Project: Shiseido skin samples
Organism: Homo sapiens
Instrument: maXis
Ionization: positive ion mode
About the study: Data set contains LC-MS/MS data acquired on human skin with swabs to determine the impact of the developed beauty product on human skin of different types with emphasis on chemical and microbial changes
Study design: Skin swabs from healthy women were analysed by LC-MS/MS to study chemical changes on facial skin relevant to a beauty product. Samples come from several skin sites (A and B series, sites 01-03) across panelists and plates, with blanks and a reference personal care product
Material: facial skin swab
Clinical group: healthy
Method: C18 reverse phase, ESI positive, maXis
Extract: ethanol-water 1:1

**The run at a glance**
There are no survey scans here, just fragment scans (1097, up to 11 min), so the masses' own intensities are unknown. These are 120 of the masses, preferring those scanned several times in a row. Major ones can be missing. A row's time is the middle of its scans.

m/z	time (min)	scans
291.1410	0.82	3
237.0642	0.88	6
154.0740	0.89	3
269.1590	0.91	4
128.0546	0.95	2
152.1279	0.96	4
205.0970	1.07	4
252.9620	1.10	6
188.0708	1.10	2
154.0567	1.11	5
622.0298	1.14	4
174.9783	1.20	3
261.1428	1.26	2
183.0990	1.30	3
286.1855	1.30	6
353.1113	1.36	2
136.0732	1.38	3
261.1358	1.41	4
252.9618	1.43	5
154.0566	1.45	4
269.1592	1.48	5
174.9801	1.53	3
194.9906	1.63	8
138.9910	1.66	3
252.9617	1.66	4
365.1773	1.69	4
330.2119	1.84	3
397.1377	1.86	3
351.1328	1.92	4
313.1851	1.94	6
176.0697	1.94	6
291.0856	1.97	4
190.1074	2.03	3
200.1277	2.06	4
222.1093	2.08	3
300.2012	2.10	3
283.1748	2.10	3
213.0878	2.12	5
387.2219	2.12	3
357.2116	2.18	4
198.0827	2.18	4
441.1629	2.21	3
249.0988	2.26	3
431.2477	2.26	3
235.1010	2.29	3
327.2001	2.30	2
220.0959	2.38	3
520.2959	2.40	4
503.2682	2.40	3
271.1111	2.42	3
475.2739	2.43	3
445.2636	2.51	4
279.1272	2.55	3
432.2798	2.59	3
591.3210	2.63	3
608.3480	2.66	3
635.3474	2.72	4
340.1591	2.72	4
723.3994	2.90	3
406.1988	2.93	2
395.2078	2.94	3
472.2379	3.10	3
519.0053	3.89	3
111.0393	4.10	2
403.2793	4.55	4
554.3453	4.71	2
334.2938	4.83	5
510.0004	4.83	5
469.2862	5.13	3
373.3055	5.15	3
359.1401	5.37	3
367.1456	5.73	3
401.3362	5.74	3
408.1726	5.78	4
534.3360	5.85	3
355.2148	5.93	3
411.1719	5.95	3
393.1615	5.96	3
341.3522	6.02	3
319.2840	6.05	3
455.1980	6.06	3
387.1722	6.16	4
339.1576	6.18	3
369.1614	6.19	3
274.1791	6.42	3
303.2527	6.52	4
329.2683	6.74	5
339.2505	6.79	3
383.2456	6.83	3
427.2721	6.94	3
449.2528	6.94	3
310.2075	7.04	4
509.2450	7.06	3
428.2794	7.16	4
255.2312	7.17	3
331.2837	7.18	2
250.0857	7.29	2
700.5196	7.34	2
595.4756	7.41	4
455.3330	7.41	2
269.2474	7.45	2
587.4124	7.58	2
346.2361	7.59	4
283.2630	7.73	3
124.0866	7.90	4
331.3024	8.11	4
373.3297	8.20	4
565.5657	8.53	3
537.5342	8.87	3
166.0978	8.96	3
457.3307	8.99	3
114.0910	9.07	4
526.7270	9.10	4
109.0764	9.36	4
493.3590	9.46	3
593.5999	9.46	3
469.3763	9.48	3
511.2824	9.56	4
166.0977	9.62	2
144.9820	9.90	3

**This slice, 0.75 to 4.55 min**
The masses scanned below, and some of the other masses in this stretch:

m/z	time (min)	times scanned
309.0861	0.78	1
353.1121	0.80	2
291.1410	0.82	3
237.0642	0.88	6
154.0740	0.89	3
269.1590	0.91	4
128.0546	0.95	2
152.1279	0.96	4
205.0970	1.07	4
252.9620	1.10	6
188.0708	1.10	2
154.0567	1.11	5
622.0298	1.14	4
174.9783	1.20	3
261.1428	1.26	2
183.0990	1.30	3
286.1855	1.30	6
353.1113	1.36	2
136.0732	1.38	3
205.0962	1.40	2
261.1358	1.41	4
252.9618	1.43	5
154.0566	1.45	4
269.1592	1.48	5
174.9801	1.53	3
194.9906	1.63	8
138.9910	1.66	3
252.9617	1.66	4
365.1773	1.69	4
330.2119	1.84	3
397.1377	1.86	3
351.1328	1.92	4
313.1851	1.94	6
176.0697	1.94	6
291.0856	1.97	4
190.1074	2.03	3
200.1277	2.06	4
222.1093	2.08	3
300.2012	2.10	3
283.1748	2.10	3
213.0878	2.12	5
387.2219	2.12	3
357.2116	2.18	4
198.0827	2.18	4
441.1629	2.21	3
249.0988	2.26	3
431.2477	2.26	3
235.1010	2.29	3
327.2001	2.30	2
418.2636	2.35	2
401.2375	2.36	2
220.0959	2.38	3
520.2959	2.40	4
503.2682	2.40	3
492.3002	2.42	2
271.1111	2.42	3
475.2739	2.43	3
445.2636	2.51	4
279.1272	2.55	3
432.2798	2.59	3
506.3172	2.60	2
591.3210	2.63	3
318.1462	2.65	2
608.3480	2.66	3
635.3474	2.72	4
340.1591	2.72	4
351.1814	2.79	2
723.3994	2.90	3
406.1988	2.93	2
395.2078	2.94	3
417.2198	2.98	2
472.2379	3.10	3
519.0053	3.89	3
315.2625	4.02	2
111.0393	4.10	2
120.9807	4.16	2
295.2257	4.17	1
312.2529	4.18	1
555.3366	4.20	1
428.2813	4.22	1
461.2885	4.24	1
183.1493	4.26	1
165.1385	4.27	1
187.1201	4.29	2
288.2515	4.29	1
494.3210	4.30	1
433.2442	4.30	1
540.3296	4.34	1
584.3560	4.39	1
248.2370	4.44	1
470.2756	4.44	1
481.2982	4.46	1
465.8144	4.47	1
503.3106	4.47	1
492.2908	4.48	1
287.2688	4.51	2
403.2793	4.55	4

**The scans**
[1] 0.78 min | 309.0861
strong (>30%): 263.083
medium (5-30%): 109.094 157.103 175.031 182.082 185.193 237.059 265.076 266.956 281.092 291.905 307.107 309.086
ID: Likely formula C17H12N2O4 ([M+H]+, ion C17H13N2O4+). A better scan would help confirm this. Estimated probability 0.82.
Ranked candidates for C17H12N2O4 [M+H]+:
0.40 Flazin, O=C(O)c1cc2c([nH]c3ccccc32)c(-c2ccc(CO)o2)n1
0.60 none of these
Annotated peaks:
309.086 C17H13N2O4+ precursor
281.092 C16H13N2O3+
263.083 C16H11N2O2+

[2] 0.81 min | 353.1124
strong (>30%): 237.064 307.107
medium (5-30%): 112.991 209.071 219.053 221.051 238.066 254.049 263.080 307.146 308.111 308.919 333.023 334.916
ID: Tentative formulas, best first: C11H21N4O7S+, score 0.08. Mass differences fit CH2O2 to 307.107.

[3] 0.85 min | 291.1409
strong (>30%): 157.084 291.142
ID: Likely formula C11H24O7 ([M+Na]+, ion C11H24NaO7+). This ion alone may not settle the call. Estimated probability 0.83.
Annotated peaks:
291.142 C11H24NaO7+ precursor
157.084 C6H14NaO3+

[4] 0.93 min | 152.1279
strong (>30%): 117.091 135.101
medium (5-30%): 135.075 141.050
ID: Likely formula C6H14O3 ([M+NH4]+, ion C6H18NO3+). Estimated probability 0.96. Likely class: Organooxygen compounds.
Ranked candidates for C6H14O3 [M+NH4]+:
0.27 2-(2-Ethoxyethoxy)ethanol, CCOCCOCCO
0.06 1,1'-oxydi-2-propanol, CC(O)COCC(C)O
0.05 3-(3-hydroxypropoxy)propan-1-ol, OCCCOCCCO
0.62 none of these
Annotated peaks:
135.101 C6H15O3+
117.091 C6H13O2+

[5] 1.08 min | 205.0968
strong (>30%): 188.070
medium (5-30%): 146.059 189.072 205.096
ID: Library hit: Tryptophan; C11H12N2O2; [M+H]+; c1ccc2[nH]cc(CC(N)C(=O)O)c2c1. Could also be O=C(O)CNCc1c[nH]c2ccccc12. (Organoheterocyclic compounds > Indoles and derivatives).
Annotated peaks:
205.096 C11H13N2O2+ precursor
188.070 C11H10NO2+
146.059 C9H8NO+

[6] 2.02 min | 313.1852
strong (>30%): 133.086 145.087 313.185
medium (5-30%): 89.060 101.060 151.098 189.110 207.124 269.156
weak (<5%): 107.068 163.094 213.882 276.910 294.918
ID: Likely formula C13H28O8 ([M+H]+, ion C13H29O8+). Estimated probability 0.96. Likely class: Glycerolipids.
Ranked candidates for C13H28O8 [M+H]+:
0.10 OCCOCCOCCOCC(O)COCCOCCO (in silico)
0.06 pentaerythritol ethoxylate (3/4 EO/OH), OCCOCC(COCCO)(COCCO)COCCO
0.03 OCCOCCOCCOCCOCC(O)COCCO (in silico)
0.81 none of these
Annotated peaks:
313.185 C13H29O8+ precursor
207.124 C9H19O5+
151.098 C6H15O4+
145.087 C7H13O3+
133.086 C6H13O3+
101.060 C5H9O2+
89.060 C4H9O2+

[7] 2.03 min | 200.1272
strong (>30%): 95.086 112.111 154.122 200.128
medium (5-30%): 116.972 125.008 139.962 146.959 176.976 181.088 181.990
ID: Likely formula C10H17NO3 ([M+H]+, ion C10H18NO3+). Estimated probability 0.93. Likely class: Carboxylic acids and derivatives.
Ranked candidates for C10H17NO3 [M+H]+:
0.20 1-acetamido-4-methylcyclohexane-1-carboxylic acid, CC(=O)NC1(C(=O)O)CCC(C)CC1
0.80 none of these
Annotated peaks:
200.128 C10H18NO3+ precursor
154.122 C9H16NO+
112.111 C7H14N+
95.086 C7H11+

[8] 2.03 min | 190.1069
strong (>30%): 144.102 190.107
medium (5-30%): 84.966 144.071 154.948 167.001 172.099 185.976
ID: Ion formula C8H16NO4+; adduct and structure open. Estimated probability 0.97. Likely class: Carboxylic acids and derivatives.
Annotated peaks:
190.107 C8H16NO4+ precursor
144.102 C7H14NO2+

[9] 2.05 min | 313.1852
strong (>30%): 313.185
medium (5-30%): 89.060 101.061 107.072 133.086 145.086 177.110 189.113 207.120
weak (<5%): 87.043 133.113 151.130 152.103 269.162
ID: Likely formula C13H28O8 ([M+H]+, ion C13H29O8+). Estimated probability 0.95. Likely class: Glycerolipids.
Ranked candidates for C13H28O8 [M+H]+:
0.10 OCCOCCOCCOCC(O)COCCOCCO (in silico)
0.06 pentaerythritol ethoxylate (3/4 EO/OH), OCCOCC(COCCO)(COCCO)COCCO
0.03 OCCOCCOCCOCCOCC(O)COCCO (in silico)
0.81 none of these
Annotated peaks:
313.185 C13H29O8+ precursor
269.162 C11H25O7+
207.120 C9H19O5+
177.110 C8H17O4+
145.086 C7H13O3+
133.086 C6H13O3+
107.072 C4H11O3+
101.061 C5H9O2+
89.060 C4H9O2+
87.043 C4H7O2+

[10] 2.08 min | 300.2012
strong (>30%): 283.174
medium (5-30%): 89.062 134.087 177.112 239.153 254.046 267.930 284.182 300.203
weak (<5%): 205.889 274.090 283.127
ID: Ion formula C12H30NO7+; adduct and structure open. This ion alone may not settle the call. Estimated probability 0.92.
Annotated peaks:
300.203 C12H30NO7+ precursor
283.174 C12H27O7+

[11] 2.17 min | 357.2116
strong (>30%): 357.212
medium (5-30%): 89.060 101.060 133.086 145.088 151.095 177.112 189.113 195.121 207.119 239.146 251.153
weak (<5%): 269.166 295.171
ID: Likely formula C15H32O9 ([M+H]+, ion C15H33O9+). Estimated probability 0.96.
Ranked candidates for C15H32O9 [M+H]+:
0.08 1,3-bis[2-[2-(2-hydroxyethoxy)ethoxy]ethoxy]propan-2-ol, OCCOCCOCCOCC(O)COCCOCCOCCO
0.08 OCCOCCOCC(COCCOCCO)OCCOCCO
0.04 OCCOCCOCCOCCOCCOCCOCC(O)CO
0.80 none of these
Annotated peaks:
357.212 C15H33O9+ precursor
195.121 C8H19O5+
189.113 C9H17O4+
177.112 C8H17O4+
151.095 C6H15O4+
145.088 C7H13O3+
133.086 C6H13O3+
101.060 C5H9O2+
89.060 C4H9O2+

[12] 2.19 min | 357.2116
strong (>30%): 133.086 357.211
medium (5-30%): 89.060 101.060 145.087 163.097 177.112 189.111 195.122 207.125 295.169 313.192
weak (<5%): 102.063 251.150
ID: Likely formula C15H32O9 ([M+H]+, ion C15H33O9+). Estimated probability 0.94. Likely class: Glycerolipids.
Ranked candidates for C15H32O9 [M+H]+:
0.10 1,3-bis[2-[2-(2-hydroxyethoxy)ethoxy]ethoxy]propan-2-ol, OCCOCCOCCOCC(O)COCCOCCOCCO
0.07 OCCOCCOCCOCCOCC(O)COCCOCCO (in silico)
0.83 none of these
Annotated peaks:
251.150 C11H23O6+
207.125 C9H19O5+
195.122 C8H19O5+
189.111 C9H17O4+
177.112 C8H17O4+
163.097 C7H15O4+
145.087 C7H13O3+
133.086 C6H13O3+
101.060 C5H9O2+
89.060 C4H9O2+

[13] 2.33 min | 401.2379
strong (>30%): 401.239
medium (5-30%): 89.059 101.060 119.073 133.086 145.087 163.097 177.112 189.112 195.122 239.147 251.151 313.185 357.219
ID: Likely formula C17H36O10 ([M+H]+, ion C17H37O10+). Estimated probability 0.95.
Annotated peaks:
401.239 C17H37O10+ precursor
313.185 C13H29O8+
251.151 C11H23O6+
239.147 C10H23O6+
195.122 C8H19O5+
189.112 C9H17O4+
177.112 C8H17O4+
163.097 C7H15O4+
145.087 C7H13O3+
133.086 C6H13O3+
101.060 C5H9O2+
89.059 C4H9O2+

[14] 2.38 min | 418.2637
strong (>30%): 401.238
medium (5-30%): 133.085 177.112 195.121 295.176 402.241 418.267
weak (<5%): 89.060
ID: Appears at about the same time as scan 13, and together they fit one molecule, C17H36O10, as [M+H]+ there and [M+NH4]+ here. The ion is then C17H40NO10+.
Annotated peaks:
418.267 C17H40NO10+ precursor
401.238 C17H37O10+
195.121 C8H19O5+
177.112 C8H17O4+
133.085 C6H13O3+
89.060 C4H9O2+

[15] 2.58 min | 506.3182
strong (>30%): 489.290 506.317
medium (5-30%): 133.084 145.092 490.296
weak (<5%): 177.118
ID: Likely formula C21H44O12 ([M+NH4]+, ion C21H48NO12+). Estimated probability 0.93. Likely class: Glycerolipids.
Ranked candidates for C21H44O12 [M+NH4]+:
0.06 OCCOCCOCCOCCOCCOCC(O)COCCOCCOCCOCCO (in silico)
0.05 OCCOCCOCCOCCOCCOCCOCC(O)COCCOCCOCCO (in silico)
0.89 none of these
Annotated peaks:
506.317 C21H48NO12+ precursor
489.290 C21H45O12+
133.084 C6H13O3+

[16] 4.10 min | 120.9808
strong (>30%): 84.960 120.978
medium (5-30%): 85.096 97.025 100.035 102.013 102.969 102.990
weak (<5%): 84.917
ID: Reads as inorganic or metal-containing ion. A better scan would help confirm this. Estimated probability 0.65.

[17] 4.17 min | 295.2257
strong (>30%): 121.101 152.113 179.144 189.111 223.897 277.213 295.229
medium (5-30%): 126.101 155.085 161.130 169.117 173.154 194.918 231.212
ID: Ion formula C18H31O3+; adduct and structure open. A better scan would help confirm this.

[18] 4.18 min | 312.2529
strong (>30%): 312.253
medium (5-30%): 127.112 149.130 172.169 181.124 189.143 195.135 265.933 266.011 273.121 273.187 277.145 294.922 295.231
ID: Ion formula probably C18H34NO3+. Some main peaks are unassigned, so the spectrum may be mixed.

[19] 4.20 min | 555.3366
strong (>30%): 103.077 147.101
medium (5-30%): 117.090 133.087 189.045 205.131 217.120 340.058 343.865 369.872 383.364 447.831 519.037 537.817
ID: Ion formula probably C26H51O12+. Some main peaks are unassigned, so the spectrum may be mixed.

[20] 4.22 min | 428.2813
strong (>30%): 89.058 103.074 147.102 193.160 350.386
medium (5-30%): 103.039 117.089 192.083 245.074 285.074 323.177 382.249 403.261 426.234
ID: Low-mass fragments fit 89.058 C4H9O2+. Commonly read as 89.058 (polyethylene glycol unit), though other structures fit.

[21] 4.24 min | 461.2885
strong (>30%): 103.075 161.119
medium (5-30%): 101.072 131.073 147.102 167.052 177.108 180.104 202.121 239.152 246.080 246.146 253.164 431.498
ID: Low-mass fragments fit 101.072 C4H9N2O+.

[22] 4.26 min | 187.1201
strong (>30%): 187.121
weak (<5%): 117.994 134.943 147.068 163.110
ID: Ion formula probably C10H16N2Na+. This ion alone may not settle the call.

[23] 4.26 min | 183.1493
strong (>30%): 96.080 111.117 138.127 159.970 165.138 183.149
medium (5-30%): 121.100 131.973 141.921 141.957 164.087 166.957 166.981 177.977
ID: Likely formula C10H18N2O ([M+H]+, ion C10H19N2O+). Estimated probability 0.83.
Annotated peaks:
183.149 C10H19N2O+ precursor
165.138 C10H17N2+
138.127 C9H16N+
121.100 C9H13+
111.117 C8H15+
96.080 C6H10N+

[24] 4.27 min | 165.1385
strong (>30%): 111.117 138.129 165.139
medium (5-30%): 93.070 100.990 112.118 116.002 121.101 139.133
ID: Comes out with scan 23, and together they fit one molecule, C10H18N2O, as [M+H]+ there and [M+H-H2O]+ here. That would make the ion C10H17N2+.
Ranked candidates for C10H16N2 [M+H]+:
0.25 2,5-diisocyano-2,5-dimethylhexane, [C-]#[N+]C(C)(C)CCC(C)(C)[N+]#[C-]
0.11 1,8-diisocyanooctane, [C-]#[N+]CCCCCCCC[N+]#[C-]
0.08 2,2,5,5-tetramethylhexanedinitrile, CC(C)(C#N)CCC(C)(C)C#N
0.04 2,5-diisocyano-2,4-dimethylhexane, [C-]#[N+]C(C)C(C)CC(C)(C)[N+]#[C-]
0.52 none of these
Annotated peaks:
165.139 C10H17N2+ precursor
138.129 C9H16N+
121.101 C9H13+
111.117 C8H15+
93.070 C7H9+

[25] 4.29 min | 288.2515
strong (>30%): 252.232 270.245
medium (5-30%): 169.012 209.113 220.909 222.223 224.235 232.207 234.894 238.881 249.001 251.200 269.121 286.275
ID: Ion formula probably C16H34NO3+.

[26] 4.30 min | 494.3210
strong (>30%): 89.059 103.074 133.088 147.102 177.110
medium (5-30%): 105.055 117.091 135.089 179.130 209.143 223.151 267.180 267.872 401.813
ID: Low-mass fragments fit 89.059 C4H9O2+. Commonly read as 89.059 (polyethylene glycol unit), though other structures fit.

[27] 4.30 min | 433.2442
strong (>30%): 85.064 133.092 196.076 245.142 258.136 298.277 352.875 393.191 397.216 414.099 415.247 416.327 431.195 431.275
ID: Ion formula C21H37O9+; adduct and structure open. A better scan would help confirm this. Some main peaks are unassigned, so the spectrum may be mixed.

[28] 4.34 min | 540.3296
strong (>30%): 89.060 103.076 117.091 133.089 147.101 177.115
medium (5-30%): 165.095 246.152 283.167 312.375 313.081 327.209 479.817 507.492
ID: Low-mass fragments fit 89.060 C4H9O2+. Commonly read as 89.060 (polyethylene glycol unit), though other structures fit.

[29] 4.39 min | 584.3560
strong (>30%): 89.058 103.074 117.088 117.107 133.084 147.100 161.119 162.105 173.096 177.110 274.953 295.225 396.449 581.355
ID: Low-mass fragments fit 89.058 C4H9O2+. Commonly read as 89.058 (polyethylene glycol unit), though other structures fit.

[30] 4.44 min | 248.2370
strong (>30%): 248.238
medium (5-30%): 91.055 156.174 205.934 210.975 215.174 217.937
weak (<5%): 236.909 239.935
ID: Ion formula probably C17H30N+.

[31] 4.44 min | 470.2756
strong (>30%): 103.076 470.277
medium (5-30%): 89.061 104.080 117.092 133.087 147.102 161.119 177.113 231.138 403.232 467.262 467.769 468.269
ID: Low-mass fragments fit 89.061 C4H9O2+. Commonly read as 89.061 (polyethylene glycol unit), though other structures fit.

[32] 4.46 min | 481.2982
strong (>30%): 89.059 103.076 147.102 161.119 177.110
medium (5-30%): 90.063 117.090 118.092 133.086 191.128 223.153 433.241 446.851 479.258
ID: Low-mass fragments fit 89.059 C4H9O2+. Commonly read as 89.059 (polyethylene glycol unit), though other structures fit.

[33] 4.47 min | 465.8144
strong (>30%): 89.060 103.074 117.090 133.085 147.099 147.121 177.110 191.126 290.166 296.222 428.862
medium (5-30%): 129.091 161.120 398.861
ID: Low-mass fragments fit 89.060 C4H9O2+. Commonly read as 89.060 (polyethylene glycol unit), though other structures fit.

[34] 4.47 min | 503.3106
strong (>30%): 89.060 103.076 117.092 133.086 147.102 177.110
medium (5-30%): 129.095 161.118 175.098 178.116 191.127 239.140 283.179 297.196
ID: Likely undecaethylene glycol, OCCOCCOCCOCCOCCOCCOCCOCCOCCOCCOCCO (C22H46O12, [M+H]+). Estimated probability 0.82. Likely class: Organooxygen compounds.
Ranked candidates for C22H46O12 [M+H]+:
0.82 undecaethylene glycol, OCCOCCOCCOCCOCCOCCOCCOCCOCCOCCOCCO
0.18 none of these
Annotated peaks:
191.127 C9H19O4+
175.098 C8H15O4+
161.118 C8H17O3+
147.102 C7H15O3+
133.086 C6H13O3+
117.092 C6H13O2+
103.076 C5H11O2+
89.060 C4H9O2+

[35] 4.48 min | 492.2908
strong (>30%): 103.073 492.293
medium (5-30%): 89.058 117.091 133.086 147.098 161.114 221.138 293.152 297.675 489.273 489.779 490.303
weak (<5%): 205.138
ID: Low-mass fragments fit 89.058 C4H9O2+. Commonly read as 89.058 (polyethylene glycol unit), though other structures fit.

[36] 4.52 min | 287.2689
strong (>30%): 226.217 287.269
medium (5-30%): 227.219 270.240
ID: Likely formula C16H34N2O2 ([M+H]+, ion C16H35N2O2+). Estimated probability 0.99.
Ranked candidates for C16H34N2O2 [M+H]+:
0.47 N-[2-(2-hydroxyethylamino)ethyl]dodecanamide, CCCCCCCCCCCC(=O)NCCNCCO
0.05 N-(2-aminoethyl)-N-(2-hydroxyethyl)dodecanamide, CCCCCCCCCCCC(=O)N(CCN)CCO
0.48 none of these
Annotated peaks:
287.269 C16H35N2O2+ precursor
270.240 C16H32NO2+
226.217 C14H28NO+

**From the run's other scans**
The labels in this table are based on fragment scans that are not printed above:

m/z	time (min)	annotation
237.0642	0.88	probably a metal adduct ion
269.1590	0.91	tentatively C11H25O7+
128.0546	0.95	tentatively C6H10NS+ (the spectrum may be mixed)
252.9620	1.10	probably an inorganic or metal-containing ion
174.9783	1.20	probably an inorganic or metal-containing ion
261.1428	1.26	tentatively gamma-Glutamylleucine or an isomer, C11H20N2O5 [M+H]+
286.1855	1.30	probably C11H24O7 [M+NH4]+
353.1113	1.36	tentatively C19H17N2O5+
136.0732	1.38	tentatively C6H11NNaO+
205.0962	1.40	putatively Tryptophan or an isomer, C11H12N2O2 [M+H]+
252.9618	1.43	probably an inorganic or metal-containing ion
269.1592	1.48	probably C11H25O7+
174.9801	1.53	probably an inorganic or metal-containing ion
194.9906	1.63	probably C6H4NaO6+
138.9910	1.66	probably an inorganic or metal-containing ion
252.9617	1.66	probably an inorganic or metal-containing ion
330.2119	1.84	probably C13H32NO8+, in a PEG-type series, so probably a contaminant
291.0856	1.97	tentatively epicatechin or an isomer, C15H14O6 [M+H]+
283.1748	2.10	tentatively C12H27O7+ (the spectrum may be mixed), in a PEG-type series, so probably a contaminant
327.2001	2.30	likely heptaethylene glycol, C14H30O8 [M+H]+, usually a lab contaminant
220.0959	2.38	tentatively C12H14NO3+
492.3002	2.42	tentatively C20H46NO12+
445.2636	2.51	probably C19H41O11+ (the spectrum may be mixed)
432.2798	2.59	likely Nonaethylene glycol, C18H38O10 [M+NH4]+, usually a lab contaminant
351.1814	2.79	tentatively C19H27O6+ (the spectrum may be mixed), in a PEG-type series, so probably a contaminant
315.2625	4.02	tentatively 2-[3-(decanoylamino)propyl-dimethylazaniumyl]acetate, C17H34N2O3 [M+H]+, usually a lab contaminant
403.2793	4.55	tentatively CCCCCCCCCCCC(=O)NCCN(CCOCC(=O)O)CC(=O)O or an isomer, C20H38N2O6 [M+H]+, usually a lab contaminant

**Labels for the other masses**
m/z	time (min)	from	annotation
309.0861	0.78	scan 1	probably C17H12N2O4 [M+H]+
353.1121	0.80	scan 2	unlabelled
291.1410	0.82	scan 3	probably C11H24O7 [M+Na]+
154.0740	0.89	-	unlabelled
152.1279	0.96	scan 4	probably C6H14O3 [M+NH4]+
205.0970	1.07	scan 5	putatively Tryptophan or an isomer, C11H12N2O2 [M+H]+
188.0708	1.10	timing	probably [M+H-NH3]+ of the molecule that gives 205.0970 (putatively Tryptophan or an isomer)
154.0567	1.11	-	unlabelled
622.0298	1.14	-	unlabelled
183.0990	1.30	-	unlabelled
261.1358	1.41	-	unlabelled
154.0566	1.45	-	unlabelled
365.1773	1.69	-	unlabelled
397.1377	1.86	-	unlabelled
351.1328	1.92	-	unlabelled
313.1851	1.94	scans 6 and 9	probably C13H28O8 [M+H]+
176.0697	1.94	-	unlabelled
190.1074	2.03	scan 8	C8H16NO4+
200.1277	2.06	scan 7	probably C10H17NO3 [M+H]+
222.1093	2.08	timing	probably [M+Na]+ of the molecule that gives 200.1277 (C10H17NO3)
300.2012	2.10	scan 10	probably C12H30NO7+, in a PEG-type series, so probably a contaminant
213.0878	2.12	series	probably an ethoxylated polymer, one of a series with steps of C2H4O
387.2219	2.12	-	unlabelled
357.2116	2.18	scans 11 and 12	probably C15H32O9 [M+H]+
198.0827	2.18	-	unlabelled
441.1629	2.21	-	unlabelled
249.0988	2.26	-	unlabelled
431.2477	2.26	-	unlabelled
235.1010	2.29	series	probably an ethoxylated polymer, one of a series with steps of C2H4O
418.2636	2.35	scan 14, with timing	probably [M+NH4]+ of the molecule that gives 401.2375 (C17H36O10)
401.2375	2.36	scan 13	probably C17H36O10 [M+H]+
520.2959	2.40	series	probably an ethoxylated polymer, one of a series with steps of C2H4O
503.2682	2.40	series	probably an ethoxylated polymer, one of a series with steps of C2H4O
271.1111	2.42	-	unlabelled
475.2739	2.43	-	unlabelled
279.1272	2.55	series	probably an ethoxylated polymer, one of a series with steps of C2H4O
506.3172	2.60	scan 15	probably C21H44O12 [M+NH4]+, in a PEG-type series, so probably a contaminant
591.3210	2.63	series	probably an ethoxylated polymer, one of a series with steps of C2H4O
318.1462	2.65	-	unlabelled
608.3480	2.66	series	probably an ethoxylated polymer, one of a series with steps of C2H4O
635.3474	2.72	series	probably an ethoxylated polymer, one of a series with steps of C2H4O
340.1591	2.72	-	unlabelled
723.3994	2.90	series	probably an ethoxylated polymer, one of a series with steps of C2H4O
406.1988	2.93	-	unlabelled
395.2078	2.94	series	probably an ethoxylated polymer, one of a series with steps of C2H4O
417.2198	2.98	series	probably an ethoxylated polymer, one of a series with steps of C2H4O
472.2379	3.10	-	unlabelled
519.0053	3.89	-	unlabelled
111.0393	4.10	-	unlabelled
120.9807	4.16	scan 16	probably an inorganic or metal-containing ion
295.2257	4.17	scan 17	probably C18H31O3+
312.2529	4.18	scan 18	tentatively C18H34NO3+ (the spectrum may be mixed)
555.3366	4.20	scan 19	tentatively C26H51O12+ (the spectrum may be mixed)
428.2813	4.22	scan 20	unlabelled
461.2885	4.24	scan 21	unlabelled
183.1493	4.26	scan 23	probably C10H18N2O [M+H]+
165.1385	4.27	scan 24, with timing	probably [M+H-H2O]+ of the molecule that gives 183.1493 (C10H18N2O)
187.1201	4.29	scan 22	tentatively C10H16N2Na+
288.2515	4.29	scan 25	tentatively C16H34NO3+
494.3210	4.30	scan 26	unlabelled
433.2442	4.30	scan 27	probably C21H37O9+ (the spectrum may be mixed)
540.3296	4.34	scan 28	unlabelled
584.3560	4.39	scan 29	unlabelled
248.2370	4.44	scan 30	tentatively C17H30N+
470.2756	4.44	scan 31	unlabelled
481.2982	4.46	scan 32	unlabelled
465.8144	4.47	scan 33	unlabelled
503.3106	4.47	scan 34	likely undecaethylene glycol, C22H46O12 [M+H]+, usually a lab contaminant
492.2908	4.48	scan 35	unlabelled
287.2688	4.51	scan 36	probably C16H34N2O2 [M+H]+

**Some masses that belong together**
- At 1.07 min, 2 masses probably come from one molecule, putatively Tryptophan or an isomer (C11H12N2O2): 205.0970 [M+H]+ and 188.0708 [M+H-NH3]+.
- At 2.06 min, 2 masses probably come from one molecule, C10H17NO3: 200.1277 [M+H]+ and 222.1093 [M+Na]+.
- At 2.36 min, 2 masses probably come from one molecule, C17H36O10: 401.2375 [M+H]+ and 418.2636 [M+NH4]+.
- At 4.26 min, 2 masses probably come from one molecule, C10H18N2O: 183.1493 [M+H]+ and 165.1385 [M+H-H2O]+.